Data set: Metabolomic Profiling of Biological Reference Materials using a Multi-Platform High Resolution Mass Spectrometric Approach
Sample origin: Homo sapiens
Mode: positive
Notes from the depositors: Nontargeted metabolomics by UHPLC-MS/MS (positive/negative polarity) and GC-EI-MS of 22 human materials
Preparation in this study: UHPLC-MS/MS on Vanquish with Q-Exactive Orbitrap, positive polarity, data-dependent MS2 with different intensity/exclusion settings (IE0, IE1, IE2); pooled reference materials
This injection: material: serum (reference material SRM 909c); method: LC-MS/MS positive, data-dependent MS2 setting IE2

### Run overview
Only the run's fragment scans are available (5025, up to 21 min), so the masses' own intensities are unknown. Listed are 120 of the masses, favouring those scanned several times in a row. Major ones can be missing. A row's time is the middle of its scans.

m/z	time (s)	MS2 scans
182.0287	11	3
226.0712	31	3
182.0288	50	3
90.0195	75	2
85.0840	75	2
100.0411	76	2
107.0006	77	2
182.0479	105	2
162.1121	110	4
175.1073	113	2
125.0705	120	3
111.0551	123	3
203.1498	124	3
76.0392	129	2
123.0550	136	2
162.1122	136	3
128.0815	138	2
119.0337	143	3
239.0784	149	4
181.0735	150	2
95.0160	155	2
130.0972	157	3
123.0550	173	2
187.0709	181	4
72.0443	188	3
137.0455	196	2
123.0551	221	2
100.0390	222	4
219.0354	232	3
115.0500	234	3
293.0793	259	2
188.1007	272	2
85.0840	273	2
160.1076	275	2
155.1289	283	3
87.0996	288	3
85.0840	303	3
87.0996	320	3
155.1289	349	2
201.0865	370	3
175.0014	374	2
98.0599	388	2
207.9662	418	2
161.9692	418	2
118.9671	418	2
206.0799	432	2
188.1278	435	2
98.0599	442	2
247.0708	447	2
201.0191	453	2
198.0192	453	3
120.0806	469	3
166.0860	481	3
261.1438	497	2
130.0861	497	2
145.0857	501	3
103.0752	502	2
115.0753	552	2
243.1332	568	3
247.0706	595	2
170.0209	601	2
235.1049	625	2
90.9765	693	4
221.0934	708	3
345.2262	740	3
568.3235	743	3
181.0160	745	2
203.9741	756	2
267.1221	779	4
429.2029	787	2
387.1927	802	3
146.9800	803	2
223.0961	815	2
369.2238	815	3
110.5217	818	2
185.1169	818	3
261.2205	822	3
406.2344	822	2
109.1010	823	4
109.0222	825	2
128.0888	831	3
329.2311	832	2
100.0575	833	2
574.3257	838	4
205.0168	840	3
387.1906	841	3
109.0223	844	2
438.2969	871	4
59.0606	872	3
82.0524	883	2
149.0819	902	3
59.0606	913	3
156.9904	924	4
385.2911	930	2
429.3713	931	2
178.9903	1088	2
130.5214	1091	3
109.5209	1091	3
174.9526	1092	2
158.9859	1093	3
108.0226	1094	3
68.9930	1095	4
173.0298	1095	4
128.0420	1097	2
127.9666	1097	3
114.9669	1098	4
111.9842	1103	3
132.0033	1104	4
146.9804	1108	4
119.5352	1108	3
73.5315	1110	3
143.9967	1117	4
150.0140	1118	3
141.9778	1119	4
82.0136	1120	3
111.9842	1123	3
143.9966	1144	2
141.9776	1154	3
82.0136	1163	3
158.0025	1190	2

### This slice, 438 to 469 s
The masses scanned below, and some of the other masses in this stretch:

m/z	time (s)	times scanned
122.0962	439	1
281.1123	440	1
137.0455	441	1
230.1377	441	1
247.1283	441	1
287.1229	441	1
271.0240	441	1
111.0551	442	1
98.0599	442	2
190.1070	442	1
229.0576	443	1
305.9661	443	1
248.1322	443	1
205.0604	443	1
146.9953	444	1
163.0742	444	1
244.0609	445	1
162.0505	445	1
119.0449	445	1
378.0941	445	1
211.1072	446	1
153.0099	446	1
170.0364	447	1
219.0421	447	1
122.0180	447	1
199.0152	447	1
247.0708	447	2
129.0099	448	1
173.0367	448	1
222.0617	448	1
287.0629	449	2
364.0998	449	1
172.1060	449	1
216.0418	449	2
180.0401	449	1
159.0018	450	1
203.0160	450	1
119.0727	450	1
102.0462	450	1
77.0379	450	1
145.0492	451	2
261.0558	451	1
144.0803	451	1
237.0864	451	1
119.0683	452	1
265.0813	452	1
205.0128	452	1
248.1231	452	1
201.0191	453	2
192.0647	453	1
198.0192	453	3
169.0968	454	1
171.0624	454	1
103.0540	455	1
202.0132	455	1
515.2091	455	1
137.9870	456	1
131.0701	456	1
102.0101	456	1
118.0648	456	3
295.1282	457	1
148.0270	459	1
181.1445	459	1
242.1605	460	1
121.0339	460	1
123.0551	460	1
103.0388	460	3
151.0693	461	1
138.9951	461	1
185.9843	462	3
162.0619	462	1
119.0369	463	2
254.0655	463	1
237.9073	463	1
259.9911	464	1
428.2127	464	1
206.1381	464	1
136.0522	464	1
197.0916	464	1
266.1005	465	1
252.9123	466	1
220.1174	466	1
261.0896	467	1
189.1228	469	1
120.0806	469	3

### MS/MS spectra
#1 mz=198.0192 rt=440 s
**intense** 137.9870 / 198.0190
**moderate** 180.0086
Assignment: Ion formula probably C5H10Cl2N3O+. (p = 0.67).
Possible structures for C5H9Cl2N3O [M+H]+ (probability):
  [(E)-2,3-dichlorobutylideneamino]urea, CC(Cl)C(Cl)C=NNC(N)=O, p=0.27
  [(E)-1,1-dichlorobutan-2-ylideneamino]urea, CCC(=NNC(N)=O)C(Cl)Cl, p=0.06
  [(E)-3,4-dichlorobutan-2-ylideneamino]urea, CC(=NNC(N)=O)C(Cl)CCl, p=0.03
  something else, p=0.64
Peak assignments:
  m/z 198.0190 precursor
  m/z 180.0086 C5H8Cl2N3+ (H2O lost)
  m/z 137.9870 C4H6Cl2N+ (CH4N2O lost)

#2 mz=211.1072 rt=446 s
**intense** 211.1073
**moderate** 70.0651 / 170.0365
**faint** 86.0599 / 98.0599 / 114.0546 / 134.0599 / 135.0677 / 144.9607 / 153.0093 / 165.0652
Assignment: C10H15N2O3+; most likely C10H14N2O3 as [M+H]+. No structure assigned. (p = 0.87). Class: Carboxylic acids and derivatives.
Possible structures for C10H14N2O3 [M+H]+ (probability):
  Cyclic-Pro-hyp, O=C1C2CC(O)CN2C(=O)C2CCCN12, p=0.36
  C=CCC1C(=O)N2CCCC2C(=O)N1O, p=0.05
  O=C1C2C(O)CCN2C(=O)C2CCCN12 (in silico), p=0.04
  something else, p=0.55
Peak assignments:
  m/z 211.1073 precursor
  m/z 165.0652 C8H9N2O2+ (C2H6O lost)
  m/z 134.0599 C8H8NO+ (C2H7NO2 lost)
  m/z 114.0546 C5H8NO2+ (C5H7NO lost)
  m/z 98.0599 C5H8NO+
  m/z 86.0599 C4H8NO+
  m/z 70.0651 C4H8N+

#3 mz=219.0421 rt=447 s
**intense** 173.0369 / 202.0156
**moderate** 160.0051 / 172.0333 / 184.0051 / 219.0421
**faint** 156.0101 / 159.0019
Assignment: Reads as iron adduct ion (FeC6H15N2O3+). (p = 0.66)

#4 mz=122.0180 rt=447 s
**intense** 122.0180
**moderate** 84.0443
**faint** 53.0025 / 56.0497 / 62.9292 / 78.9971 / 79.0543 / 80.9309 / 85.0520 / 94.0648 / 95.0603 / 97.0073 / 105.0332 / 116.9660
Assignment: Formula: undetermined. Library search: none.

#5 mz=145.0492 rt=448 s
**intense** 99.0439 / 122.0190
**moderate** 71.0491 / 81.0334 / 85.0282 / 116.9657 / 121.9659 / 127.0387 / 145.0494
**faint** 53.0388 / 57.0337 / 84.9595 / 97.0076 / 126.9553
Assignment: Ion formula C6H9O4+; adduct and structure open. (p = 1.00).
Peak assignments:
  m/z 145.0494 precursor
  m/z 127.0387 C6H7O3+ (H2O lost)
  m/z 99.0439 C5H7O2+ (CH2O2 lost)
  m/z 85.0282 C4H5O2+ (C2H4O2 lost)
  m/z 81.0334 C5H5O+ (CH2O2 + H2O lost)
  m/z 71.0491 C4H7O+ (C2H2O3 lost)
  m/z 57.0337 C3H5O+ (C3H4O3 lost)
  m/z 53.0388 C4H5+ (C2H4O4 lost)

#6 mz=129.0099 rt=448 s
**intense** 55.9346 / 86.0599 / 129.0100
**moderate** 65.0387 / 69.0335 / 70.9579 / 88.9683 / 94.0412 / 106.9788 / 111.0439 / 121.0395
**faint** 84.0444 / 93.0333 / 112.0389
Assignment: Ion formula C6H6ClO+; adduct and structure open. A better scan would help confirm this.

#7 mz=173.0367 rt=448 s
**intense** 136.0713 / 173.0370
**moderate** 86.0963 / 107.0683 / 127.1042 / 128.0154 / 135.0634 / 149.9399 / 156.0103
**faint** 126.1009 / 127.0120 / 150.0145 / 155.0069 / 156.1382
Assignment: Precursor loses NH3 to 156.0103, CH3NO to 128.0154. Formula: undetermined. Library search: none.

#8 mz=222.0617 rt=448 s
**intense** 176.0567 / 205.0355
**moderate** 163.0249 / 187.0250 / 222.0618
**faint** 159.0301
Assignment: Precursor loses NH3 to 205.0355, H2O + NH3 to 187.0250, CH2O2 to 176.0567. Candidate ion formulas, none certain: C8H16NO2S2+, score 0.14. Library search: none.

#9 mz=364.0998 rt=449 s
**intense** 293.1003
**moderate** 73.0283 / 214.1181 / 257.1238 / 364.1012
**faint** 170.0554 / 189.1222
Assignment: C15H19NNaO8+; most likely C15H19NO8 as [M+Na]+. No structure assigned. (p = 0.85). Class: Carboxylic acids and derivatives. Another ion of the same compound would help confirm this.
Peak assignments:
  m/z 364.1012 precursor
  m/z 73.0283 C3H5O2+

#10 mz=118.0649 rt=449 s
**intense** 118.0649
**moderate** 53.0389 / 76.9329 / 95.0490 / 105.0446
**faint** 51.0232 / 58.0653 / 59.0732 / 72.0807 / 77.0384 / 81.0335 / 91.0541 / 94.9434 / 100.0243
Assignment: Ion formula C8H8N+; adduct and structure open.

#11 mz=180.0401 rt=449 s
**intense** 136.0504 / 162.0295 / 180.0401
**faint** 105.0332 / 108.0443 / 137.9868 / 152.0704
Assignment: C7H6N3O3+; most likely C7H5N3O3 as [M+H]+. No structure assigned. (p = 0.86).
Peak assignments:
  m/z 180.0401 precursor
  m/z 162.0295 C7H4N3O2+ (H2O lost)
  m/z 136.0504 C6H6N3O+ (CO2 lost)

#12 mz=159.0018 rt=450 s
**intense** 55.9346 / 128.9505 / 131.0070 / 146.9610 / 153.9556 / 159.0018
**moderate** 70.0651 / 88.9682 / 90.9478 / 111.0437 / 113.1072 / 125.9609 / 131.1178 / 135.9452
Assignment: Precursor loses CO to 131.0070. Formula: undetermined. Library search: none.

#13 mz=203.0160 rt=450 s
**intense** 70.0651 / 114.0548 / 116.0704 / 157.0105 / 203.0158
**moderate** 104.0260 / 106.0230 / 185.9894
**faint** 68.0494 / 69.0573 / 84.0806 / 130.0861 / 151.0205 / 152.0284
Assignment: C5H11Cl2N2O2+; most likely C5H10Cl2N2O2 as [M+H]+. No structure assigned. (p = 0.77) Class: Carboxylic acids and derivatives. The selected precursor is its M+2 isotope peak.

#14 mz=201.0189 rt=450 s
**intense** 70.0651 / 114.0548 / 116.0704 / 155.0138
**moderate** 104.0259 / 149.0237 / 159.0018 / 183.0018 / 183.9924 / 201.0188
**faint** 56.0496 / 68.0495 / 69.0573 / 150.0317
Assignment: C5H11Cl2N2O2+; most likely C5H10Cl2N2O2 as [M+H]+. No structure assigned. (p = 0.86). Class: Carboxylic acids and derivatives.
Possible structures for C5H10Cl2N2O2 [M+H]+ (probability):
  2-amino-5-(dichloroamino)pentanoic acid, NC(CCCN(Cl)Cl)C(=O)O, p=0.49
  O=C(O)C(CCCNCl)NCl (in silico), p=0.06
  something else, p=0.45
Peak assignments:
  m/z 201.0188 precursor
  m/z 183.9924 C5H8Cl2NO2+ (NH3 lost)
  m/z 155.0138 C4H9Cl2N2+ (CH2O2 lost)
  m/z 150.0317 C5H9ClNO2+ (H2ClN lost)
  m/z 116.0704 C5H10NO2+ (HCl2N lost)
  m/z 104.0259 C4H7ClN+ (CH4ClNO2 lost)
  m/z 70.0651 C4H8N+

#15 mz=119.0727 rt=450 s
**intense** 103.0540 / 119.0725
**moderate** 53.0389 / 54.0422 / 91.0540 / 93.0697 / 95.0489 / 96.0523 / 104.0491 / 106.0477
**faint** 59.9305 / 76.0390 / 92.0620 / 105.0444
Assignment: Fragments with one fitting formula: 104.0491 C7H6N+, 103.0540 C8H7+, 91.0540 C7H7+, 53.0389 C4H5+. Possible markers: 91.0540 (benzyl or tropylium). Formula: undetermined. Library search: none.

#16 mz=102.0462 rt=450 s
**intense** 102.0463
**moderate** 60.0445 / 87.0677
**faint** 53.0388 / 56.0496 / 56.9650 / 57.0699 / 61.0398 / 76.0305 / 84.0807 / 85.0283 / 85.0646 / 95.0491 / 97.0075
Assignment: Fragments with one fitting formula: 53.0388 C4H5+. Formula: undetermined. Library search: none.

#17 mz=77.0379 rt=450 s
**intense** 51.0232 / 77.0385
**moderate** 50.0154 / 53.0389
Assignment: Ion formula probably C6H5+. (p = 0.67).
Possible structures for C6H6O [M+H-H2O]+ (probability):
  Phenol, Oc1ccccc1, p=0.55
  something else, p=0.45
Peak assignments:
  m/z 77.0385 precursor
  m/z 51.0232 C4H3+ (C2H2 lost)
  m/z 50.0154 C4H2+•

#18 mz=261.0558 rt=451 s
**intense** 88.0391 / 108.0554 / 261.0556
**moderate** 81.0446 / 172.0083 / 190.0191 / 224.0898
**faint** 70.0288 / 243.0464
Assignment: Fragments with one fitting formula: 108.0554 C5H6N3+, 88.0391 C3H6NO2+, 81.0446 C4H5N2+. Formula: undetermined. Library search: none.

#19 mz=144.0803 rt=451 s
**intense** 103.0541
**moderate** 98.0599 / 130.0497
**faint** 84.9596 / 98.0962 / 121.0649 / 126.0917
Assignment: Ion formula C10H10N+; adduct and structure open. (p = 0.94).
Peak assignments:
  m/z 103.0541 C8H7+ (C2H3N lost)

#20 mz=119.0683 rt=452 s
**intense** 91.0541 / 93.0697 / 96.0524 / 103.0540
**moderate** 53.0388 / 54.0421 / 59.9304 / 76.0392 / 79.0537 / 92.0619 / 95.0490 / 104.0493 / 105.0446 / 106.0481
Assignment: Ion formula C8H8N+; adduct and structure open. The selected precursor is its M+1 isotope peak.

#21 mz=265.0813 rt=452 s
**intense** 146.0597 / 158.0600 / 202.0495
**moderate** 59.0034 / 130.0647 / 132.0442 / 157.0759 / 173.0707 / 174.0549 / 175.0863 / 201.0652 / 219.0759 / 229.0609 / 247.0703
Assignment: C12H13N2O5+; most likely C12H12N2O5 as [M+H]+. No structure assigned. (p = 0.98). Class: Carboxylic acids and derivatives.
Possible structures for C12H12N2O5 [M+H]+ (probability):
  NC(CC1(C(=O)O)C(=O)Nc2ccccc21)C(=O)O (in silico), p=0.15
  something else, p=0.85
Peak assignments:
  m/z 247.0703 C12H11N2O4+ (H2O lost)
  m/z 229.0609 C12H9N2O3+ (2 H2O lost)
  m/z 219.0759 C11H11N2O3+ (CH2O2 lost)
  m/z 202.0495 C11H8NO3+ (CH5NO2 lost)
  m/z 201.0652 C11H9N2O2+ (CH2O2 + H2O lost)
  m/z 175.0863 C10H11N2O+ (C2H2O4 lost)
  m/z 174.0549 C10H8NO2+ (C2H5NO3 lost)
  m/z 173.0707 C10H9N2O+ (C2H4O4 lost)
  m/z 158.0600 C10H8NO+
  m/z 157.0759 C10H9N2+
  m/z 146.0597 C9H8NO+
  m/z 132.0442 C8H6NO+
  m/z 130.0647 C9H8N+

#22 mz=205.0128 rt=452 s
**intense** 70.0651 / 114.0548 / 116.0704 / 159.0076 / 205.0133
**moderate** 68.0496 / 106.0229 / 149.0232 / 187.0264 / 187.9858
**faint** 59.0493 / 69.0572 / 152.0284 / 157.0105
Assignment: Precursor loses NH3 to 187.9858, CH2O2 to 159.0076. Formula: undetermined. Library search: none.

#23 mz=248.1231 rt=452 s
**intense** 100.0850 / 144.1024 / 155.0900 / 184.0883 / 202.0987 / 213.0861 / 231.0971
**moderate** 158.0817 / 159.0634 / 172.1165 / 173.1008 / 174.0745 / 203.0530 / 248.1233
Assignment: Precursor loses NH3 to 231.0971, H2O + NH3 to 213.0861. Fragments with one fitting formula: 144.1024 C7H14NO2+. Formula: undetermined. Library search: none.

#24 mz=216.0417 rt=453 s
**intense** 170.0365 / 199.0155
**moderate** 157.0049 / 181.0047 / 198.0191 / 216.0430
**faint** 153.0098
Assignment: Neutral formula C9H10ClNO3 ([M+H]+); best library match 3-Chlorotyrosine, SMILES C(c1ccc(O)c(Cl)c1)C(N)C(=O)O. Class: Carboxylic acids and derivatives.
Peak assignments:
  m/z 216.0430 precursor
  m/z 199.0155 C9H8ClO3+ (NH3 lost)
  m/z 181.0047 C9H6ClO2+ (H2O + NH3 lost)
  m/z 170.0365 C8H9ClNO+ (CH2O2 lost)
  m/z 157.0049 C7H6ClO2+ (C2H5NO lost)
  m/z 153.0098 C8H6ClO+ (CH5NO2 lost)

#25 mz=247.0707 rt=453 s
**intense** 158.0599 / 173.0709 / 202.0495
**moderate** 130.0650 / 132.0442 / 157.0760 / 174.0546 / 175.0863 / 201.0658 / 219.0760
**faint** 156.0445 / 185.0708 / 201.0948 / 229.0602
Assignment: Appears at about the same time as scan 21, and the two masses fit one molecule, C12H12N2O5, as [M+H]+ there and [M+H-H2O]+ here. The ion is then C12H11N2O4+.
Peak assignments:
  m/z 229.0602 C12H9N2O3+ (H2O lost)
  m/z 219.0760 C11H11N2O3+ (CO lost)
  m/z 202.0495 C11H8NO3+ (CH3NO lost)
  m/z 201.0658 C11H9N2O2+ (CH2O2 lost)
  m/z 185.0708 C11H9N2O+ (CH2O3 lost)
  m/z 175.0863 C10H11N2O+ (C2O3 lost)
  m/z 174.0546 C10H8NO2+ (C2H3NO2 lost)
  m/z 173.0709 C10H9N2O+ (C2H2O3 lost)
  m/z 158.0599 C10H8NO+ (C2H3NO3 lost)
  m/z 157.0760 C10H9N2+ (C2H2O4 lost)
  m/z 132.0442 C8H6NO+
  m/z 130.0650 C9H8N+

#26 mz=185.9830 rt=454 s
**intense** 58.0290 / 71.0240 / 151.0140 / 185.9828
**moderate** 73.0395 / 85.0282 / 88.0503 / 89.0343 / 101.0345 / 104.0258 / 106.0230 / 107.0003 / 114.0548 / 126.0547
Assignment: C4H6ClKN3O+; most likely C4H6ClN3O as [M+K]+. No structure assigned. Another ion of the same compound would help confirm this. (p = 0.71).
Peak assignments:
  m/z 185.9828 precursor
  m/z 73.0395 C2H5N2O+
  m/z 71.0240 C2H3N2O+
  m/z 58.0290 C2H4NO+

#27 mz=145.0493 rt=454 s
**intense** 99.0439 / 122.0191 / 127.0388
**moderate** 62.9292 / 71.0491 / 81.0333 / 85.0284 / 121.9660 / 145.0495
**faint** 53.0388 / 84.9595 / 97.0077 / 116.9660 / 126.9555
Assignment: Ion formula C6H9O4+; adduct and structure open. (p = 1.00).
Peak assignments:
  m/z 145.0495 precursor
  m/z 127.0388 C6H7O3+ (H2O lost)
  m/z 99.0439 C5H7O2+ (CH2O2 lost)
  m/z 85.0284 C4H5O2+ (C2H4O2 lost)
  m/z 81.0333 C5H5O+ (CH2O2 + H2O lost)
  m/z 71.0491 C4H7O+ (C2H2O3 lost)
  m/z 53.0388 C4H5+ (C2H4O4 lost)

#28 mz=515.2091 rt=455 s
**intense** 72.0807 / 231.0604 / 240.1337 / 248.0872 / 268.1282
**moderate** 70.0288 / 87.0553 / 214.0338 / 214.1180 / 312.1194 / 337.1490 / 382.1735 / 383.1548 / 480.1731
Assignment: C20H31N6O10+; most likely C20H30N6O10 as [M+H]+. No structure assigned. (p = 0.98). Class: Polypeptides.
Possible structures for C20H30N6O10 [M+H]+ (probability):
  CC(C)C(NC(=O)CNC(=O)C1CCC(=O)N1)C(=O)NC(CC(N)=O)C(=O)NC(CC(=O)O)C(=O)O (in silico), p=0.17
  something else, p=0.83
Peak assignments:
  m/z 480.1731 C20H26N5O9+ (H2O + NH3 lost)
  m/z 383.1548 C16H23N4O7+
  m/z 312.1194 C13H18N3O6+
  m/z 268.1282 C12H18N3O4+
  m/z 248.0872 C8H14N3O6+
  m/z 240.1337 C11H18N3O3+
  m/z 231.0604 C8H11N2O6+
  m/z 214.1180 C9H16N3O3+
  m/z 214.0338 C8H8NO6+
  m/z 87.0553 C3H7N2O+
  m/z 72.0807 C4H10N+
  m/z 70.0288 C3H4NO+

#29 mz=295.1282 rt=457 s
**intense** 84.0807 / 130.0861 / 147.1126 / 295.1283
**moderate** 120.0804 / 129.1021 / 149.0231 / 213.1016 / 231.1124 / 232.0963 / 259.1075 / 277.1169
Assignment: Tentatively 2-[(5-amino-1-carboxypentyl)carbamoyl]benzoic acid, NCCCCC(NC(=O)c1ccccc1C(=O)O)C(=O)O or a related isomer (C14H18N2O5, [M+H]+). (p = 0.50).
Possible structures for C14H18N2O5 [M+H]+ (probability):
  2-[(5-amino-1-carboxypentyl)carbamoyl]benzoic acid, NCCCCC(NC(=O)c1ccccc1C(=O)O)C(=O)O, p=0.28
  2-[[(5S)-5-amino-5-carboxypentyl]carbamoyl]benzoic acid, NC(CCCCNC(=O)c1ccccc1C(=O)O)C(=O)O, p=0.13
  something else, p=0.59
Peak assignments:
  m/z 295.1283 precursor
  m/z 277.1169 C14H17N2O4+ (H2O lost)
  m/z 259.1075 C14H15N2O3+ (2 H2O lost)
  m/z 232.0963 C13H14NO3+ (CH5NO2 lost)
  m/z 231.1124 C13H15N2O2+ (CH2O2 + H2O lost)
  m/z 213.1016 C13H13N2O+
  m/z 149.0231 C8H5O3+
  m/z 147.1126 C6H15N2O2+
  m/z 130.0861 C6H12NO2+
  m/z 129.1021 C6H13N2O+
  m/z 120.0804 C8H10N+
  m/z 84.0807 C5H10N+

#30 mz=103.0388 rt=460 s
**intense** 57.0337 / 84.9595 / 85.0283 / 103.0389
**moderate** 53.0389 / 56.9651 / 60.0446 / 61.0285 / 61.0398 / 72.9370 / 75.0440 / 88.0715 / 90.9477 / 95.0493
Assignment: C4H7O3+; most likely C4H6O3 as [M+H]+. No structure assigned. (p = 0.97).
Possible structures for C4H6O3 [M+H]+ (probability):
  Acetoacetic acid, CC(=O)CC(=O)O, p=0.09
  O=C1CC(O)CO1, p=0.06
  3,4-dihydroxybut-3-en-2-one, CC(=O)C(O)=CO, p=0.05
  something else, p=0.80
Peak assignments:
  m/z 103.0389 precursor
  m/z 85.0283 C4H5O2+ (H2O lost)
  m/z 75.0440 C3H7O2+ (CO lost)
  m/z 61.0285 C2H5O2+ (C2H2O lost)
  m/z 57.0337 C3H5O+ (CH2O2 lost)

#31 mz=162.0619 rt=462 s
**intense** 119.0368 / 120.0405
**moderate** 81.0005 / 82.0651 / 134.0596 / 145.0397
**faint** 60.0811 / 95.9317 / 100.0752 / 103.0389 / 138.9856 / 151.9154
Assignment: Ion formula probably C5H10ClN4+. The selected precursor is its M+1 isotope peak.

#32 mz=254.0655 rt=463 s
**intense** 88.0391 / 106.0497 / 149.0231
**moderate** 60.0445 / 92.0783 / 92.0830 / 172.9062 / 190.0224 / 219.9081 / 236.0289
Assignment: [M+H]+ of C11H11NO6; best candidate, uncertain: 2-[(2S)-2-amino-2-carboxyethoxy]carbonylbenzoic acid, NC(COC(=O)c1ccccc1C(=O)O)C(=O)O. (p = 0.60). Class: Carboxylic acids and derivatives.
Possible structures for C11H11NO6 [M+H]+ (probability):
  2-[(2S)-2-amino-2-carboxyethoxy]carbonylbenzoic acid, NC(COC(=O)c1ccccc1C(=O)O)C(=O)O, p=0.60
  2-[[(1S)-1-carboxy-2-hydroxyethyl]carbamoyl]benzoic acid, O=C(O)c1ccccc1C(=O)NC(CO)C(=O)O, p=0.03
  something else, p=0.37
Peak assignments:
  m/z 149.0231 C8H5O3+
  m/z 106.0497 C3H8NO3+
  m/z 88.0391 C3H6NO2+
  m/z 60.0445 C2H6NO+

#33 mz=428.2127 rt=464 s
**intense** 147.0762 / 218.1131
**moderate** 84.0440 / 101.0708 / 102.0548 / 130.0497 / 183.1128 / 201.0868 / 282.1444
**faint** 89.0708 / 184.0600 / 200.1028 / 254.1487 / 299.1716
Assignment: C18H30N5O7+; most likely C18H29N5O7 as [M+H]+. No structure assigned. (p = 1.00). Class: Polypeptides.
Possible structures for C18H29N5O7 [M+H]+ (probability):
  CC(NC(=O)C(NC(=O)C1CCC(=O)N1)C(C)C)C(=O)NC(CCC(N)=O)C(=O)O (in silico), p=0.14
  something else, p=0.86
Peak assignments:
  m/z 282.1444 C13H20N3O4+
  m/z 218.1131 C8H16N3O4+
  m/z 201.0868 C8H13N2O4+
  m/z 200.1028 C8H14N3O3+
  m/z 183.1128 C9H15N2O2+
  m/z 147.0762 C5H11N2O3+
  m/z 130.0497 C5H8NO3+
  m/z 102.0548 C4H8NO2+
  m/z 101.0708 C4H9N2O+
  m/z 84.0440 C4H6NO+

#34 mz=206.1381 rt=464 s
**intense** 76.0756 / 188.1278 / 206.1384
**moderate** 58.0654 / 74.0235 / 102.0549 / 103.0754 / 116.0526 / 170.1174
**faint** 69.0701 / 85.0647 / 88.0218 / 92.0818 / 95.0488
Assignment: Level 2: Dexpanthenol | C9H19NO4 | [M+H]+ | C(CCO)NC(=O)C(O)C(C)(C)CO. (Lipids and lipid-like molecules > Fatty Acyls).
Peak assignments:
  m/z 206.1384 precursor
  m/z 188.1278 C9H18NO3+ (H2O lost)
  m/z 170.1174 C9H16NO2+ (2 H2O lost)
  m/z 103.0754 C5H11O2+
  m/z 102.0549 C4H8NO2+
  m/z 95.0488 C6H7O+
  m/z 85.0647 C5H9O+
  m/z 76.0756 C3H10NO+
  m/z 74.0235 C2H4NO2+
  m/z 69.0701 C5H9+
  m/z 58.0654 C3H8N+

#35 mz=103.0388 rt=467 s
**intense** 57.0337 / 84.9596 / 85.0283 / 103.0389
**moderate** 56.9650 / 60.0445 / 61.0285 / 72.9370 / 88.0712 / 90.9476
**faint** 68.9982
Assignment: C4H7O3+; most likely C4H6O3 as [M+H]+. No structure assigned. (p = 0.98).
Possible structures for C4H6O3 [M+H]+ (probability):
  Acetoacetic acid, CC(=O)CC(=O)O, p=0.09
  O=C1CC(O)CO1, p=0.06
  3,4-dihydroxybut-3-en-2-one, CC(=O)C(O)=CO, p=0.05
  something else, p=0.80
Peak assignments:
  m/z 103.0389 precursor
  m/z 85.0283 C4H5O2+ (H2O lost)
  m/z 61.0285 C2H5O2+ (C2H2O lost)
  m/z 57.0337 C3H5O+ (CH2O2 lost)

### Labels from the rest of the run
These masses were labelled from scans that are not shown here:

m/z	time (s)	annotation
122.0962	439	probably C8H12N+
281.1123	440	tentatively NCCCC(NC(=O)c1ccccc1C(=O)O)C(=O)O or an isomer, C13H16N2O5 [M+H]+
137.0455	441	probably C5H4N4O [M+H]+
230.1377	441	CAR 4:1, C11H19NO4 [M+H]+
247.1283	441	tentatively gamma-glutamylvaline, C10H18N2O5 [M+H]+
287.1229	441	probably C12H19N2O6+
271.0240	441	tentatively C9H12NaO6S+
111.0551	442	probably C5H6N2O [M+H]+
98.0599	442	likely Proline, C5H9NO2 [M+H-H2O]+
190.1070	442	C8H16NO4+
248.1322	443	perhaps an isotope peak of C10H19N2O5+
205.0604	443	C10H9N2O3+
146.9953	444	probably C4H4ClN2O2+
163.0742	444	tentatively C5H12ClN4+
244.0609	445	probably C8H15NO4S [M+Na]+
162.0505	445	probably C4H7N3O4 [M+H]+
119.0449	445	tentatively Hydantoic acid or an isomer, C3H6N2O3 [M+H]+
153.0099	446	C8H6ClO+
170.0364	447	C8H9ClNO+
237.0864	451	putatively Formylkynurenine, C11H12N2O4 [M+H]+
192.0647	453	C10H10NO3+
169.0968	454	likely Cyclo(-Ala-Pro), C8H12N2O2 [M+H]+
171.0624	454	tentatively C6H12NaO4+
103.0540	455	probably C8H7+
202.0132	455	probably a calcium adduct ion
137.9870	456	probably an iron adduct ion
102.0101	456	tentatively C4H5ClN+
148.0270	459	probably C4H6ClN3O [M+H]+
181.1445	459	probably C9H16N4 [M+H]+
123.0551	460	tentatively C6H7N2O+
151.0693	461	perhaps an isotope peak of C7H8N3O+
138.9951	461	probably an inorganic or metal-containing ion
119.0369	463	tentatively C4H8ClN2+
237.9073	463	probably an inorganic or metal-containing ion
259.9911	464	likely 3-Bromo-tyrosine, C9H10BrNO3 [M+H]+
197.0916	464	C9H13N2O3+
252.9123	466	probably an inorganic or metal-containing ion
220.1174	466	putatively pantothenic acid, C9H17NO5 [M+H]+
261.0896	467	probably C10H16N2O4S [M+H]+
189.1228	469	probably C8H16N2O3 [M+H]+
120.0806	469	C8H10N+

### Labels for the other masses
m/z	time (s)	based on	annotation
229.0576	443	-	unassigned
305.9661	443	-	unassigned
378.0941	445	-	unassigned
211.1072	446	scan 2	probably C10H14N2O3 [M+H]+
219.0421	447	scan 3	probably an iron adduct ion
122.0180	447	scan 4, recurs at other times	unassigned (perhaps background, or a peak's tail)
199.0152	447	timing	probably [M+H-NH3]+ of the molecule that gives 216.0418 (putatively 3-Chlorotyrosine)
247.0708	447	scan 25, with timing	probably [M+H-H2O]+ of the molecule that gives 265.0813 (C12H12N2O5)
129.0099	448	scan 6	probably C6H6ClO+
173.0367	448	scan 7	unassigned
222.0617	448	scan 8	unassigned
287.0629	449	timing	probably [M+Na]+ of the molecule that gives 265.0813 (C12H12N2O5)
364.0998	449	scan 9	probably C15H19NO8 [M+Na]+
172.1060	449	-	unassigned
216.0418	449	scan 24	putatively 3-Chlorotyrosine, C9H10ClNO3 [M+H]+
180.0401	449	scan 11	probably C7H5N3O3 [M+H]+
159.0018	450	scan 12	unassigned
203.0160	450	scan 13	perhaps an isotope peak of C5H11Cl2N2O2+
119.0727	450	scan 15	unassigned
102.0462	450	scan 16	unassigned
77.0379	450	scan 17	tentatively C6H5+
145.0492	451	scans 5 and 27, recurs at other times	C6H9O4+ (perhaps background, or a peak's tail)
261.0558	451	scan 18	unassigned
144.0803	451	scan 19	C10H10N+
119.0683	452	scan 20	perhaps an isotope peak of C8H8N+
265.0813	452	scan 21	probably C12H12N2O5 [M+H]+
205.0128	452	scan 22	unassigned
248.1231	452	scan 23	unassigned
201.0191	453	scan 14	probably C5H10Cl2N2O2 [M+H]+
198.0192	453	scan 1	tentatively C5H10Cl2N3O+
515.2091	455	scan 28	probably C20H30N6O10 [M+H]+
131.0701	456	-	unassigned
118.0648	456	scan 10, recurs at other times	probably C8H8N+ (perhaps background, or a peak's tail)
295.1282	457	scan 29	tentatively 2-[(5-amino-1-carboxypentyl)carbamoyl]benzoic acid or an isomer, C14H18N2O5 [M+H]+
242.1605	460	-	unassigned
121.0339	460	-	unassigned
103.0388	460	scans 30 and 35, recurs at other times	probably C4H6O3 [M+H]+ (perhaps background, or a peak's tail)
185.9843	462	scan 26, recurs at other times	probably C4H6ClN3O [M+K]+ (perhaps background, or a peak's tail)
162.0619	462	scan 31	perhaps an isotope peak of C5H10ClN4+
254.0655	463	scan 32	tentatively 2-[(2S)-2-amino-2-carboxyethoxy]carbonylbenzoic acid, C11H11NO6 [M+H]+
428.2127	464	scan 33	probably C18H29N5O7 [M+H]+
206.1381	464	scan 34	putatively Dexpanthenol, C9H19NO4 [M+H]+
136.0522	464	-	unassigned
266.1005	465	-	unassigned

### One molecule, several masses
- At 449 s, 2 masses probably come from one molecule, putatively 3-Chlorotyrosine (C9H10ClNO3): 216.0418 [M+H]+ and 199.0152 [M+H-NH3]+.
- At 452 s, 3 masses probably come from one molecule, C12H12N2O5: 265.0813 [M+H]+, 287.0629 [M+Na]+ and 247.0708 [M+H-H2O]+.